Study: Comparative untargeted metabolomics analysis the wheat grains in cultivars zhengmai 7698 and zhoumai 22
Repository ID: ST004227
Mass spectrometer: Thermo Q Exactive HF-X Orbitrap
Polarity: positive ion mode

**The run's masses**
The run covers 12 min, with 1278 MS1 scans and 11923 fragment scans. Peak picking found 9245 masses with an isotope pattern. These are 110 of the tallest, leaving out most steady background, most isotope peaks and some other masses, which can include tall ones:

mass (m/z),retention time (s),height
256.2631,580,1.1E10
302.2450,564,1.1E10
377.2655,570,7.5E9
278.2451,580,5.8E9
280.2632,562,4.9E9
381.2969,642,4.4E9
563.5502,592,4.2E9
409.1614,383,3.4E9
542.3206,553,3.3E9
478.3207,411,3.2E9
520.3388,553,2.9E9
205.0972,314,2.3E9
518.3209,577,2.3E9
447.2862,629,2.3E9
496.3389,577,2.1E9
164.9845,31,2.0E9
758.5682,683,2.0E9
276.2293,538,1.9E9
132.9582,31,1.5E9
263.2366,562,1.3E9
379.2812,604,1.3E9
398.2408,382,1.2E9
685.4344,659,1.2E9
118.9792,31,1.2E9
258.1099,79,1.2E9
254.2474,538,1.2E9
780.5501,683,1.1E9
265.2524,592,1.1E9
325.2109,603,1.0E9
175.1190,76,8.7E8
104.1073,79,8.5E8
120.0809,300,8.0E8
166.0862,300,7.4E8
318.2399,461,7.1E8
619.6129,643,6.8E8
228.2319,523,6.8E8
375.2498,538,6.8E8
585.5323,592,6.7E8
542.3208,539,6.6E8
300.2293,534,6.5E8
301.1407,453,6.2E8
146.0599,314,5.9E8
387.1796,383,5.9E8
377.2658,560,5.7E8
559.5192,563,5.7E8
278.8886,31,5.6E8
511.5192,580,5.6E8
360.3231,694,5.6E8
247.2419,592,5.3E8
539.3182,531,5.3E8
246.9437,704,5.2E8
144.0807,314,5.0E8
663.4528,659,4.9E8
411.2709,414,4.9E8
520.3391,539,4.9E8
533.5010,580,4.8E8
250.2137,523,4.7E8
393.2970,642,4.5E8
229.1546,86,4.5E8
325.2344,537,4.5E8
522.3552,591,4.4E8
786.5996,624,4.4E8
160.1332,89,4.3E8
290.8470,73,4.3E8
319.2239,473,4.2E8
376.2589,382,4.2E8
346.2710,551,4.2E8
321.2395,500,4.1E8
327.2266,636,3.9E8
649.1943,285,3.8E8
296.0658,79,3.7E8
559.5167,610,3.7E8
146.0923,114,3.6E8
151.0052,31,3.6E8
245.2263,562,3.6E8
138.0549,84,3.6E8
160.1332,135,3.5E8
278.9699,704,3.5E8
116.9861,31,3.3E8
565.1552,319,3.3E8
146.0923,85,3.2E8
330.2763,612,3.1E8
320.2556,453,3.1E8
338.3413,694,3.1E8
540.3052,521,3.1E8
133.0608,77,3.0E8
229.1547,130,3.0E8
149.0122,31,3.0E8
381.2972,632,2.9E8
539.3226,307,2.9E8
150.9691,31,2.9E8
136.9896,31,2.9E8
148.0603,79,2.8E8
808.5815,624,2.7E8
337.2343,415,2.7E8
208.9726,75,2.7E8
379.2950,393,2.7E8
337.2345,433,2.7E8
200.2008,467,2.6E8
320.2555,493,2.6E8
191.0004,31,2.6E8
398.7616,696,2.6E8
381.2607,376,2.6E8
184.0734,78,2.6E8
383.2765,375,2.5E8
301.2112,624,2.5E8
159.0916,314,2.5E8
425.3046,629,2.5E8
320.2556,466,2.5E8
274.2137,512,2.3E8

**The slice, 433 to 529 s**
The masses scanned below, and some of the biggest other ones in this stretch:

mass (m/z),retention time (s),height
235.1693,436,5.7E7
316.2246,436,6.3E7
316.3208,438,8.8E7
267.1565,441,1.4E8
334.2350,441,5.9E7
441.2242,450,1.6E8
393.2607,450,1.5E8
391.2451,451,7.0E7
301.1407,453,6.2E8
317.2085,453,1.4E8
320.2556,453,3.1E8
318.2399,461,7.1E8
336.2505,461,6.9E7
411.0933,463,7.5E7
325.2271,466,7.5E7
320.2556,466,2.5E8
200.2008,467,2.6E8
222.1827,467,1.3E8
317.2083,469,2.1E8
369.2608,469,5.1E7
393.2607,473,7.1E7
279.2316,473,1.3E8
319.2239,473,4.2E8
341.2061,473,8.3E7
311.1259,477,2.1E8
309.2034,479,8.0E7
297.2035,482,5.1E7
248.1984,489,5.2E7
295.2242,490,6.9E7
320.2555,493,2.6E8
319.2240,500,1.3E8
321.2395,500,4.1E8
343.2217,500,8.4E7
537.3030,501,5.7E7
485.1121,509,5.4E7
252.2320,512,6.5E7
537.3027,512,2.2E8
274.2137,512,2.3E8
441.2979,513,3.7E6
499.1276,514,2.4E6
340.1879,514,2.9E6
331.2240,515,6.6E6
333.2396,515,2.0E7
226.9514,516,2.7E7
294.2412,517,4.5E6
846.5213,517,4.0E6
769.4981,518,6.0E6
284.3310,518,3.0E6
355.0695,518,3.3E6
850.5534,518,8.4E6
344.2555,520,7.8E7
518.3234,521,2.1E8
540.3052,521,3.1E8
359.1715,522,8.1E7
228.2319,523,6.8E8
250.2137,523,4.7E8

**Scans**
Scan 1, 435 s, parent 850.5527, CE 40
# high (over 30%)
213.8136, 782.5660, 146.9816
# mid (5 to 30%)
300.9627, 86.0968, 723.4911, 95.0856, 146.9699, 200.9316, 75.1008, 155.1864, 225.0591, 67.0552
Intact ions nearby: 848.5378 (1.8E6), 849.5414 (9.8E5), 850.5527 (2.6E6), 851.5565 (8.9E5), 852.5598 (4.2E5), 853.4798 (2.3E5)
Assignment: Small ions: 95.0856 C7H11+, 86.0968 C5H12N+. Possible markers: 86.0968 (leucine or isoleucine immonium). No confident formula. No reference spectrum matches.

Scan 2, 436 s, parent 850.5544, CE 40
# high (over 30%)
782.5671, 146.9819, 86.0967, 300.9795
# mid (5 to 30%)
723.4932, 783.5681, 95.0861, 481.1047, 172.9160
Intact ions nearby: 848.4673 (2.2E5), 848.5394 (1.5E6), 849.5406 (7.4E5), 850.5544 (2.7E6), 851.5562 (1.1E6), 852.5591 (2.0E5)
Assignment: Small ions: 95.0861 C7H11+, 86.0967 C5H12N+. Possible markers: 86.0967 (leucine or isoleucine immonium). No confident formula. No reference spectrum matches.

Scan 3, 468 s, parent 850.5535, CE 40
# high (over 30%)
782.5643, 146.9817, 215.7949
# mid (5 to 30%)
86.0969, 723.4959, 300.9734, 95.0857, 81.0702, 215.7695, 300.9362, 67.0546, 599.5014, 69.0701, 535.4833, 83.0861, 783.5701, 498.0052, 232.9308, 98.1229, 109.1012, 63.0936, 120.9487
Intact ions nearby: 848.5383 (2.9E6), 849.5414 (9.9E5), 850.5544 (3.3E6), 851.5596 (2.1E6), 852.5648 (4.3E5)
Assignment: Small ions: 95.0857 C7H11+, 86.0969 C5H12N+, 81.0702 C6H9+, 69.0701 C5H9+, 67.0546 C5H7+. Possible markers: 86.0969 (leucine or isoleucine immonium). No confident formula. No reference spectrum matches.

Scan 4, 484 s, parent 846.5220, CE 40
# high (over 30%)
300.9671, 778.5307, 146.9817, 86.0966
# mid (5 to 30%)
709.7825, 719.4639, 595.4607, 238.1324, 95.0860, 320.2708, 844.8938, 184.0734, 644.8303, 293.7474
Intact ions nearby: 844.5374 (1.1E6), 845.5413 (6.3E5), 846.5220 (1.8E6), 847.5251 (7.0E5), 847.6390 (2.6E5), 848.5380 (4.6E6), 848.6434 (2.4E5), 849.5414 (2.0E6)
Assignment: Small ions: 95.0860 C7H11+, 86.0966 C5H12N+. No confident formula. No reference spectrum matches.

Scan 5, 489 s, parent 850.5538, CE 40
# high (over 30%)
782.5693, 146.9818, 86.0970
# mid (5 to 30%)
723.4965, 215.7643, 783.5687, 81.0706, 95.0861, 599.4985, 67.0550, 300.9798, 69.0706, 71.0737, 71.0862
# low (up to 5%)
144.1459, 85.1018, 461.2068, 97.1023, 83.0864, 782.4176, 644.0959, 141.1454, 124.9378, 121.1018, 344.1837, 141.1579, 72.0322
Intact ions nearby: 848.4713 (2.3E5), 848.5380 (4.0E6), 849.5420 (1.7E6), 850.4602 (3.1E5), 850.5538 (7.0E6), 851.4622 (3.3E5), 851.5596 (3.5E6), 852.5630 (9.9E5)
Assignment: Small ions: 95.0861 C7H11+, 86.0970 C5H12N+, 81.0706 C6H9+, 69.0706 C5H9+, 67.0550 C5H7+. Possible markers: 86.0970 (leucine or isoleucine immonium). No confident formula. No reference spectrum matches.

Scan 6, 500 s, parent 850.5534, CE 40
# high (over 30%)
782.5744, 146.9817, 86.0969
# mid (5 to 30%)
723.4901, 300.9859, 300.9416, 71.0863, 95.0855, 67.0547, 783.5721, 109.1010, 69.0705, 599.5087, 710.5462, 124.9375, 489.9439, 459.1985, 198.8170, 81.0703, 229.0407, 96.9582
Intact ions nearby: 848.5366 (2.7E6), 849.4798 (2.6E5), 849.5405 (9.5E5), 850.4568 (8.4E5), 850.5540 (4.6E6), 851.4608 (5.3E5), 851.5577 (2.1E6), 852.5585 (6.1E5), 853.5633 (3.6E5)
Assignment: Small ions: 109.1010 C8H13+, 95.0855 C7H11+, 86.0969 C5H12N+, 71.0863 C5H11+, 67.0547 C5H7+. Possible markers: 86.0969 (leucine or isoleucine immonium). No confident formula. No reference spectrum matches.

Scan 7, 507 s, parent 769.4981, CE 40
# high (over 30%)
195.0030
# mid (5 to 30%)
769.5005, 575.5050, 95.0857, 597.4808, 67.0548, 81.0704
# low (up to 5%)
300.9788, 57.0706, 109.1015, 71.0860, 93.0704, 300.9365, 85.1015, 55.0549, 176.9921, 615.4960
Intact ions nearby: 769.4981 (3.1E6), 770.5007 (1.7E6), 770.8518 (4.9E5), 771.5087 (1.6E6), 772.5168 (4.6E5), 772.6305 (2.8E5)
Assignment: C40H75NaO10P+; most likely C40H75O10P as [M+Na]+. No structure assigned. Likely class: Glycerophospholipids.

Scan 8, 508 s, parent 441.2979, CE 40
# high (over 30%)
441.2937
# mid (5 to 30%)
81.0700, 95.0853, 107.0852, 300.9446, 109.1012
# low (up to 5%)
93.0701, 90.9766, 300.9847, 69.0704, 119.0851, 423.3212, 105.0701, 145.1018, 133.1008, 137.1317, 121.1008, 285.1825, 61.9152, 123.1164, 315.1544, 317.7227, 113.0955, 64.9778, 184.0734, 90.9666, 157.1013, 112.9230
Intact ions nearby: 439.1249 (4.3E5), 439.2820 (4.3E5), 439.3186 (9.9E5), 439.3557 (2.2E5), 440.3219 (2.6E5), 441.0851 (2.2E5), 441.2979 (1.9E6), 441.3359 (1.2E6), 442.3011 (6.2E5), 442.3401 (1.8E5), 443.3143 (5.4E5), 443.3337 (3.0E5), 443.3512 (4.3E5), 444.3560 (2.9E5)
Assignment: Small ions: 109.1012 C8H13+, 107.0852 C8H11+, 95.0853 C7H11+, 93.0701 C7H9+, 81.0700 C6H9+. Tentative formulas, best first: C21H46O7P+, score 0.37; C28H41O4+, score 0.14. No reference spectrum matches.

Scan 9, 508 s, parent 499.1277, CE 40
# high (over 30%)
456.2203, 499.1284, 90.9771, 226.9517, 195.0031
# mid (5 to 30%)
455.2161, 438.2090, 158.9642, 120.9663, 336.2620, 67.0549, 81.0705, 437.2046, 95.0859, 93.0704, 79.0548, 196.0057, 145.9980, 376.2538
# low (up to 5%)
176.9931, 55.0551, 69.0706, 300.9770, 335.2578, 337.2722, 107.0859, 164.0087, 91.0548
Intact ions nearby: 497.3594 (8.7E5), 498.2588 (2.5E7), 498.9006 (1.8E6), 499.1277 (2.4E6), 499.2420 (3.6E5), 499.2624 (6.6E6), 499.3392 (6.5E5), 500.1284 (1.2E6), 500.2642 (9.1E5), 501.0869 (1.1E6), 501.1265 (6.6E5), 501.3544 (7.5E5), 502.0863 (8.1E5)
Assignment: Small ions: 95.0859 C7H11+, 93.0704 C7H9+, 81.0705 C6H9+, 79.0548 C6H7+, 67.0549 C5H7+. No confident formula. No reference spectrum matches. The spectrum may be mixed.

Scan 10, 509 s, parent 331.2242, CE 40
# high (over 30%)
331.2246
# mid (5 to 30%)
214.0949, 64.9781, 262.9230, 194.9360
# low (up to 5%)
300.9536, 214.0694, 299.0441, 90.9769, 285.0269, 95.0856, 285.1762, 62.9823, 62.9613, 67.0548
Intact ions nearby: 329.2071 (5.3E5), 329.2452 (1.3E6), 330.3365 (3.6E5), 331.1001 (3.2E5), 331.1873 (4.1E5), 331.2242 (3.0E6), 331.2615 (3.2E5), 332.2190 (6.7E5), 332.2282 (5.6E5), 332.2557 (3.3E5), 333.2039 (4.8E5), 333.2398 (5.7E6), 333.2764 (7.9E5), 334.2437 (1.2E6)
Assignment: Composition C19H32NaO3+; not identified further. Another ion of the same compound would help confirm this.

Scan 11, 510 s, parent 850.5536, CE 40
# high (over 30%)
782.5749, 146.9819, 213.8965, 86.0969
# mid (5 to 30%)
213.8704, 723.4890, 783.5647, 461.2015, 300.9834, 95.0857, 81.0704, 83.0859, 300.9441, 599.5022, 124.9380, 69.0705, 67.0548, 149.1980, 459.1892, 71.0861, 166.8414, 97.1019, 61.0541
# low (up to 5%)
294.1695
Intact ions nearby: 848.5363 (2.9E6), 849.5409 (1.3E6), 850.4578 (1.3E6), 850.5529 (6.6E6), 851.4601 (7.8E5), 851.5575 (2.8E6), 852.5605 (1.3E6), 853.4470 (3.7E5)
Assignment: Small ions: 95.0857 C7H11+, 86.0969 C5H12N+, 83.0859 C6H11+, 81.0704 C6H9+, 69.0705 C5H9+. Possible markers: 86.0969 (leucine or isoleucine immonium). No confident formula. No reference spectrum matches.

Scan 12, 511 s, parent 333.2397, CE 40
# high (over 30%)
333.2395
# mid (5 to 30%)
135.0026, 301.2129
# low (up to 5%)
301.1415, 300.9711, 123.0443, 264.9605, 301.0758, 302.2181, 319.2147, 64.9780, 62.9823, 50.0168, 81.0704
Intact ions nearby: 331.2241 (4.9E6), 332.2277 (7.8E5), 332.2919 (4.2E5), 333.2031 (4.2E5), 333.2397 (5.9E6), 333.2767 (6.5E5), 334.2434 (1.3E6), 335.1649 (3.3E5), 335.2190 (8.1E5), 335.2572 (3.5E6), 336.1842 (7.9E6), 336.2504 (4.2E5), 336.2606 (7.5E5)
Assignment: Composition C19H34NaO3+; not identified further. Another ion of the same compound would help confirm this.

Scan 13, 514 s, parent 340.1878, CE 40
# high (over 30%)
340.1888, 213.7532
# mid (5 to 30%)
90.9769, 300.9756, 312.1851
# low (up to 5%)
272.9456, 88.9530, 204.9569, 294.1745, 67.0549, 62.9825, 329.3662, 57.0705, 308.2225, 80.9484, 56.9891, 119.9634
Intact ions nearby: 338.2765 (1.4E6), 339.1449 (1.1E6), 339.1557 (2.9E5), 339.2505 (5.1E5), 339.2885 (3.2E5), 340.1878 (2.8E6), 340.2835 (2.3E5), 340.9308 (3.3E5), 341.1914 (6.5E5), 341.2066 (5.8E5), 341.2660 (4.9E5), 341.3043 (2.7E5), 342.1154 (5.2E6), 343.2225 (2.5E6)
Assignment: Small ions: 67.0549 C5H7+, 57.0705 C4H9+. No confident formula. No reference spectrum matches.

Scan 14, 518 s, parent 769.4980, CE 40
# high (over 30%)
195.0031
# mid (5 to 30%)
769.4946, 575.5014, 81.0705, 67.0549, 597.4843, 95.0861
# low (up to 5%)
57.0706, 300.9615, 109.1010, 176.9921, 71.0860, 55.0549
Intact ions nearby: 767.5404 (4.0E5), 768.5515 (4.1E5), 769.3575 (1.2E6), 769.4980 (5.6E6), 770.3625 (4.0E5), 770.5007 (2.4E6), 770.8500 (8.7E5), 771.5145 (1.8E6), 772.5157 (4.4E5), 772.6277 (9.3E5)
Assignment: C40H75NaO10P+; most likely C40H75O10P as [M+Na]+. No structure assigned. Likely class: Glycerophospholipids.

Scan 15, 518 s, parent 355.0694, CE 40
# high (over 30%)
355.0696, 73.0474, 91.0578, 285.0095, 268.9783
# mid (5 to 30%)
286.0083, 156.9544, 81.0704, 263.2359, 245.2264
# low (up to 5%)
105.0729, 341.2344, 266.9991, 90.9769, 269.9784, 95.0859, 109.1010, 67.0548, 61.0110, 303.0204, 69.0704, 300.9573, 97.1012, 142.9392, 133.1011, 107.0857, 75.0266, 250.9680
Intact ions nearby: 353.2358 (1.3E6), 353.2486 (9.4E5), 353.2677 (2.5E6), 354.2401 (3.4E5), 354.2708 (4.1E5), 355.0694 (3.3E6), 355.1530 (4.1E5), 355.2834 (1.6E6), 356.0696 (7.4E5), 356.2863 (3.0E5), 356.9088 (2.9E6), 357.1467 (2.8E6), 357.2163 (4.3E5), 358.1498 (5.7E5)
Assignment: Likely siloxane background ion.

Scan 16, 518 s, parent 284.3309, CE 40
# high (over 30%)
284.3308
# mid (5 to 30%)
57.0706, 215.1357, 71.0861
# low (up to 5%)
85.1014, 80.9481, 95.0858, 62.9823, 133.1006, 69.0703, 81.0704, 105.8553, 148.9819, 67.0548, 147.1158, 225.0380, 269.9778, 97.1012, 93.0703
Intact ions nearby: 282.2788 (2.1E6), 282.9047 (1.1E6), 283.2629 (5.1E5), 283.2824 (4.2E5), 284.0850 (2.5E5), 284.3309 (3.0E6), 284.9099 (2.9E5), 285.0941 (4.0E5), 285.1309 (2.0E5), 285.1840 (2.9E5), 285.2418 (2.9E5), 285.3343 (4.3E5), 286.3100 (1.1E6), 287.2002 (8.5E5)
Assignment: Ion formula probably C19H42N+. Likely class: Organonitrogen compounds.

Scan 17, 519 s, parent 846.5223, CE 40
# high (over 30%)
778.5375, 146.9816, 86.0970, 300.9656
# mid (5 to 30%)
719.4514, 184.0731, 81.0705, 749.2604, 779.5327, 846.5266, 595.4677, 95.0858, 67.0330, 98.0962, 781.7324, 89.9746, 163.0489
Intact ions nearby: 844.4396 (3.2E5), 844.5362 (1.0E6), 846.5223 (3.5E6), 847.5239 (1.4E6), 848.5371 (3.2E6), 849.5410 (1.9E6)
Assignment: Small ions: 98.0962 C6H12N+, 95.0858 C7H11+, 86.0970 C5H12N+, 81.0705 C6H9+. No confident formula. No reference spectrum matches.

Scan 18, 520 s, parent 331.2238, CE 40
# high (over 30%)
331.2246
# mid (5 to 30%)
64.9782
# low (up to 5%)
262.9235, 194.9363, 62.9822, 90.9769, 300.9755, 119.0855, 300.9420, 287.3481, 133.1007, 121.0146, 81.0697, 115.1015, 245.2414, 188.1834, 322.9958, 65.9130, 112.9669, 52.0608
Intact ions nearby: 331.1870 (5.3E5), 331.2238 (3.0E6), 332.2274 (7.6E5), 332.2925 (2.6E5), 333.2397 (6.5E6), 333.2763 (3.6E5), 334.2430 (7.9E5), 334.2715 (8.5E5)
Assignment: Ion formula probably C19H32NaO3+. Another ion of the same compound would help confirm this.

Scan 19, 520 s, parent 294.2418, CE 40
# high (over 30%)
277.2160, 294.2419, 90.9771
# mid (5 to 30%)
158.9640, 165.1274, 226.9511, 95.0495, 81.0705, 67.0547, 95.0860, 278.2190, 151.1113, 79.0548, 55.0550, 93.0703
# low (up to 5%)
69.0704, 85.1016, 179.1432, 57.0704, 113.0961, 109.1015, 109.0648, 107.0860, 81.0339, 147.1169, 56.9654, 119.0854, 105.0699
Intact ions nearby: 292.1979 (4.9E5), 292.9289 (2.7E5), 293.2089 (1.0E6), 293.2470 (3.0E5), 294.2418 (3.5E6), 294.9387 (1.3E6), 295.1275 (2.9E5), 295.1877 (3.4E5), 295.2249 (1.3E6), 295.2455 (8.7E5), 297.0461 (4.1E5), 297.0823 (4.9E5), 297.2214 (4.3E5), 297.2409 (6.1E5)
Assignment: Losses from the precursor: NH3 to 277.2160. Ion formula probably C18H32NO2+.

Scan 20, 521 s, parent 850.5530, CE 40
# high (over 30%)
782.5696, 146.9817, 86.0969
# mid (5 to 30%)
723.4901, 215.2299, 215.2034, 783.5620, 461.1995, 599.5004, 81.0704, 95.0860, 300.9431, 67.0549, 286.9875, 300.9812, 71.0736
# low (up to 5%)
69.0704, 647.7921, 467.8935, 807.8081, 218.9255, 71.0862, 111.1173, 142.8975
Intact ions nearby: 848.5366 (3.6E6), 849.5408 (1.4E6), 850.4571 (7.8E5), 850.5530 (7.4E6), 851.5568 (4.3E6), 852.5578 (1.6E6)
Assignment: Small ions: 95.0860 C7H11+, 86.0969 C5H12N+, 81.0704 C6H9+, 67.0549 C5H7+. Possible markers: 86.0969 (leucine or isoleucine immonium). No confident formula. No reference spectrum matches.

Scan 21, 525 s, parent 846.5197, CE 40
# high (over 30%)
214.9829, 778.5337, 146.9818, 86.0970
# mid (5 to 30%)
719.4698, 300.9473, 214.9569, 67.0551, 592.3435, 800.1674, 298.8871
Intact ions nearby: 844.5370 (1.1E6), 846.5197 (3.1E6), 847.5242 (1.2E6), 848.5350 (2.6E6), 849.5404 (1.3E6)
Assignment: Small ions: 86.0970 C5H12N+, 67.0551 C5H7+. Possible markers: 86.0970 (leucine or isoleucine immonium). No confident formula. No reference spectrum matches.

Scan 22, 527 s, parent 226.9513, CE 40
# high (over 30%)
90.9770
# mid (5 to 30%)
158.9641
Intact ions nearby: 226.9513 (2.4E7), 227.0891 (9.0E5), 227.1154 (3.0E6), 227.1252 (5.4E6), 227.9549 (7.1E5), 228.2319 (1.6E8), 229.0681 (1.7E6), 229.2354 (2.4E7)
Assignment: Likely salt cluster ion.

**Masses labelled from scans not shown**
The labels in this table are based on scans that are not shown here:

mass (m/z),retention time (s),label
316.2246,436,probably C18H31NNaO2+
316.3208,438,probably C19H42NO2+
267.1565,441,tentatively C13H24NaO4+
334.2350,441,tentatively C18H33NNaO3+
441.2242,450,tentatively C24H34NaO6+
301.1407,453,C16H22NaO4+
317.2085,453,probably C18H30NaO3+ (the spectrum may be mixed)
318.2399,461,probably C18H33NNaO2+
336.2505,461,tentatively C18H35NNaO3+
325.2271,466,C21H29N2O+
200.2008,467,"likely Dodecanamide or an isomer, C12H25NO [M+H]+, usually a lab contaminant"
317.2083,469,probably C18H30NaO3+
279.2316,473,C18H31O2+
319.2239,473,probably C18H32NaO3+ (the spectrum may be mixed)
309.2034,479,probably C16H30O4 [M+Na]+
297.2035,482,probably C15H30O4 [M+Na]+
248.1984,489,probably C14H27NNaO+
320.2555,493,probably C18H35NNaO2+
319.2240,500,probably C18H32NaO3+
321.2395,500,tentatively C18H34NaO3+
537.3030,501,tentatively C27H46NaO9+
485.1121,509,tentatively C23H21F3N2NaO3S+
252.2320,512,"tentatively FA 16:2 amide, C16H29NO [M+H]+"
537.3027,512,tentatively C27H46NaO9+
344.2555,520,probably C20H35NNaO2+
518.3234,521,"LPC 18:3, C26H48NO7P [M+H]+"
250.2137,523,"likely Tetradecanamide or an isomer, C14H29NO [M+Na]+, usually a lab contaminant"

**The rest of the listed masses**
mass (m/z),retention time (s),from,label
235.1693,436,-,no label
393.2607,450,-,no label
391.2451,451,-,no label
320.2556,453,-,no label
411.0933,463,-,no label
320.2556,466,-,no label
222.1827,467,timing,"probably [M+Na]+ of the molecule that gives 200.2008 (likely Dodecanamide or an isomer), usually a lab contaminant"
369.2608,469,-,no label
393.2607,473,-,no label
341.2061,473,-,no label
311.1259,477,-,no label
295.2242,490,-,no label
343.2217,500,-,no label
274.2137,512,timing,probably [M+Na]+ of the molecule that gives 252.2320 (tentatively FA 16:2 amide)
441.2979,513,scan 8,no label
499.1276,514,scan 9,no label
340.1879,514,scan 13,no label
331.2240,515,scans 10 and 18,probably C19H32NaO3+
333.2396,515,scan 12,probably C19H34NaO3+
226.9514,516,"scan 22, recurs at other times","probably a salt cluster ion (perhaps background, or a peak's tail)"
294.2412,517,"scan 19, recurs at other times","tentatively C18H32NO2+ (perhaps background, or a peak's tail)"
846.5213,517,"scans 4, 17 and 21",no label
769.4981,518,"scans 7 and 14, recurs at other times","probably C40H75O10P [M+Na]+ (perhaps background, or a peak's tail)"
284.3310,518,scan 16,tentatively C19H42N+
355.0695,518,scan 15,probably a siloxane background ion
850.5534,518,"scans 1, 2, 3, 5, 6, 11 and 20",no label
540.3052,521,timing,probably [M+Na]+ of the molecule that gives 518.3234 (LPC 18:3)
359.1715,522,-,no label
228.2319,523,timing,"probably [M+H]+ of the molecule that gives 250.2137 (likely Tetradecanamide or an isomer), usually a lab contaminant"

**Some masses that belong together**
- At 467 s, 2 masses probably come from one molecule, likely Dodecanamide or an isomer (C12H25NO), usually a lab contaminant: 200.2008 [M+H]+ and 222.1827 [M+Na]+.
- At 512 s, 2 masses probably come from one molecule, tentatively FA 16:2 amide (C16H29NO): 252.2320 [M+H]+ and 274.2137 [M+Na]+.
- At 521 s, 2 masses probably come from one molecule, LPC 18:3 (C26H48NO7P): 518.3234 [M+H]+ and 540.3052 [M+Na]+.
- At 523 s, 2 masses probably come from one molecule, likely Tetradecanamide or an isomer (C14H29NO), usually a lab contaminant: 250.2137 [M+Na]+ and 228.2319 [M+H]+.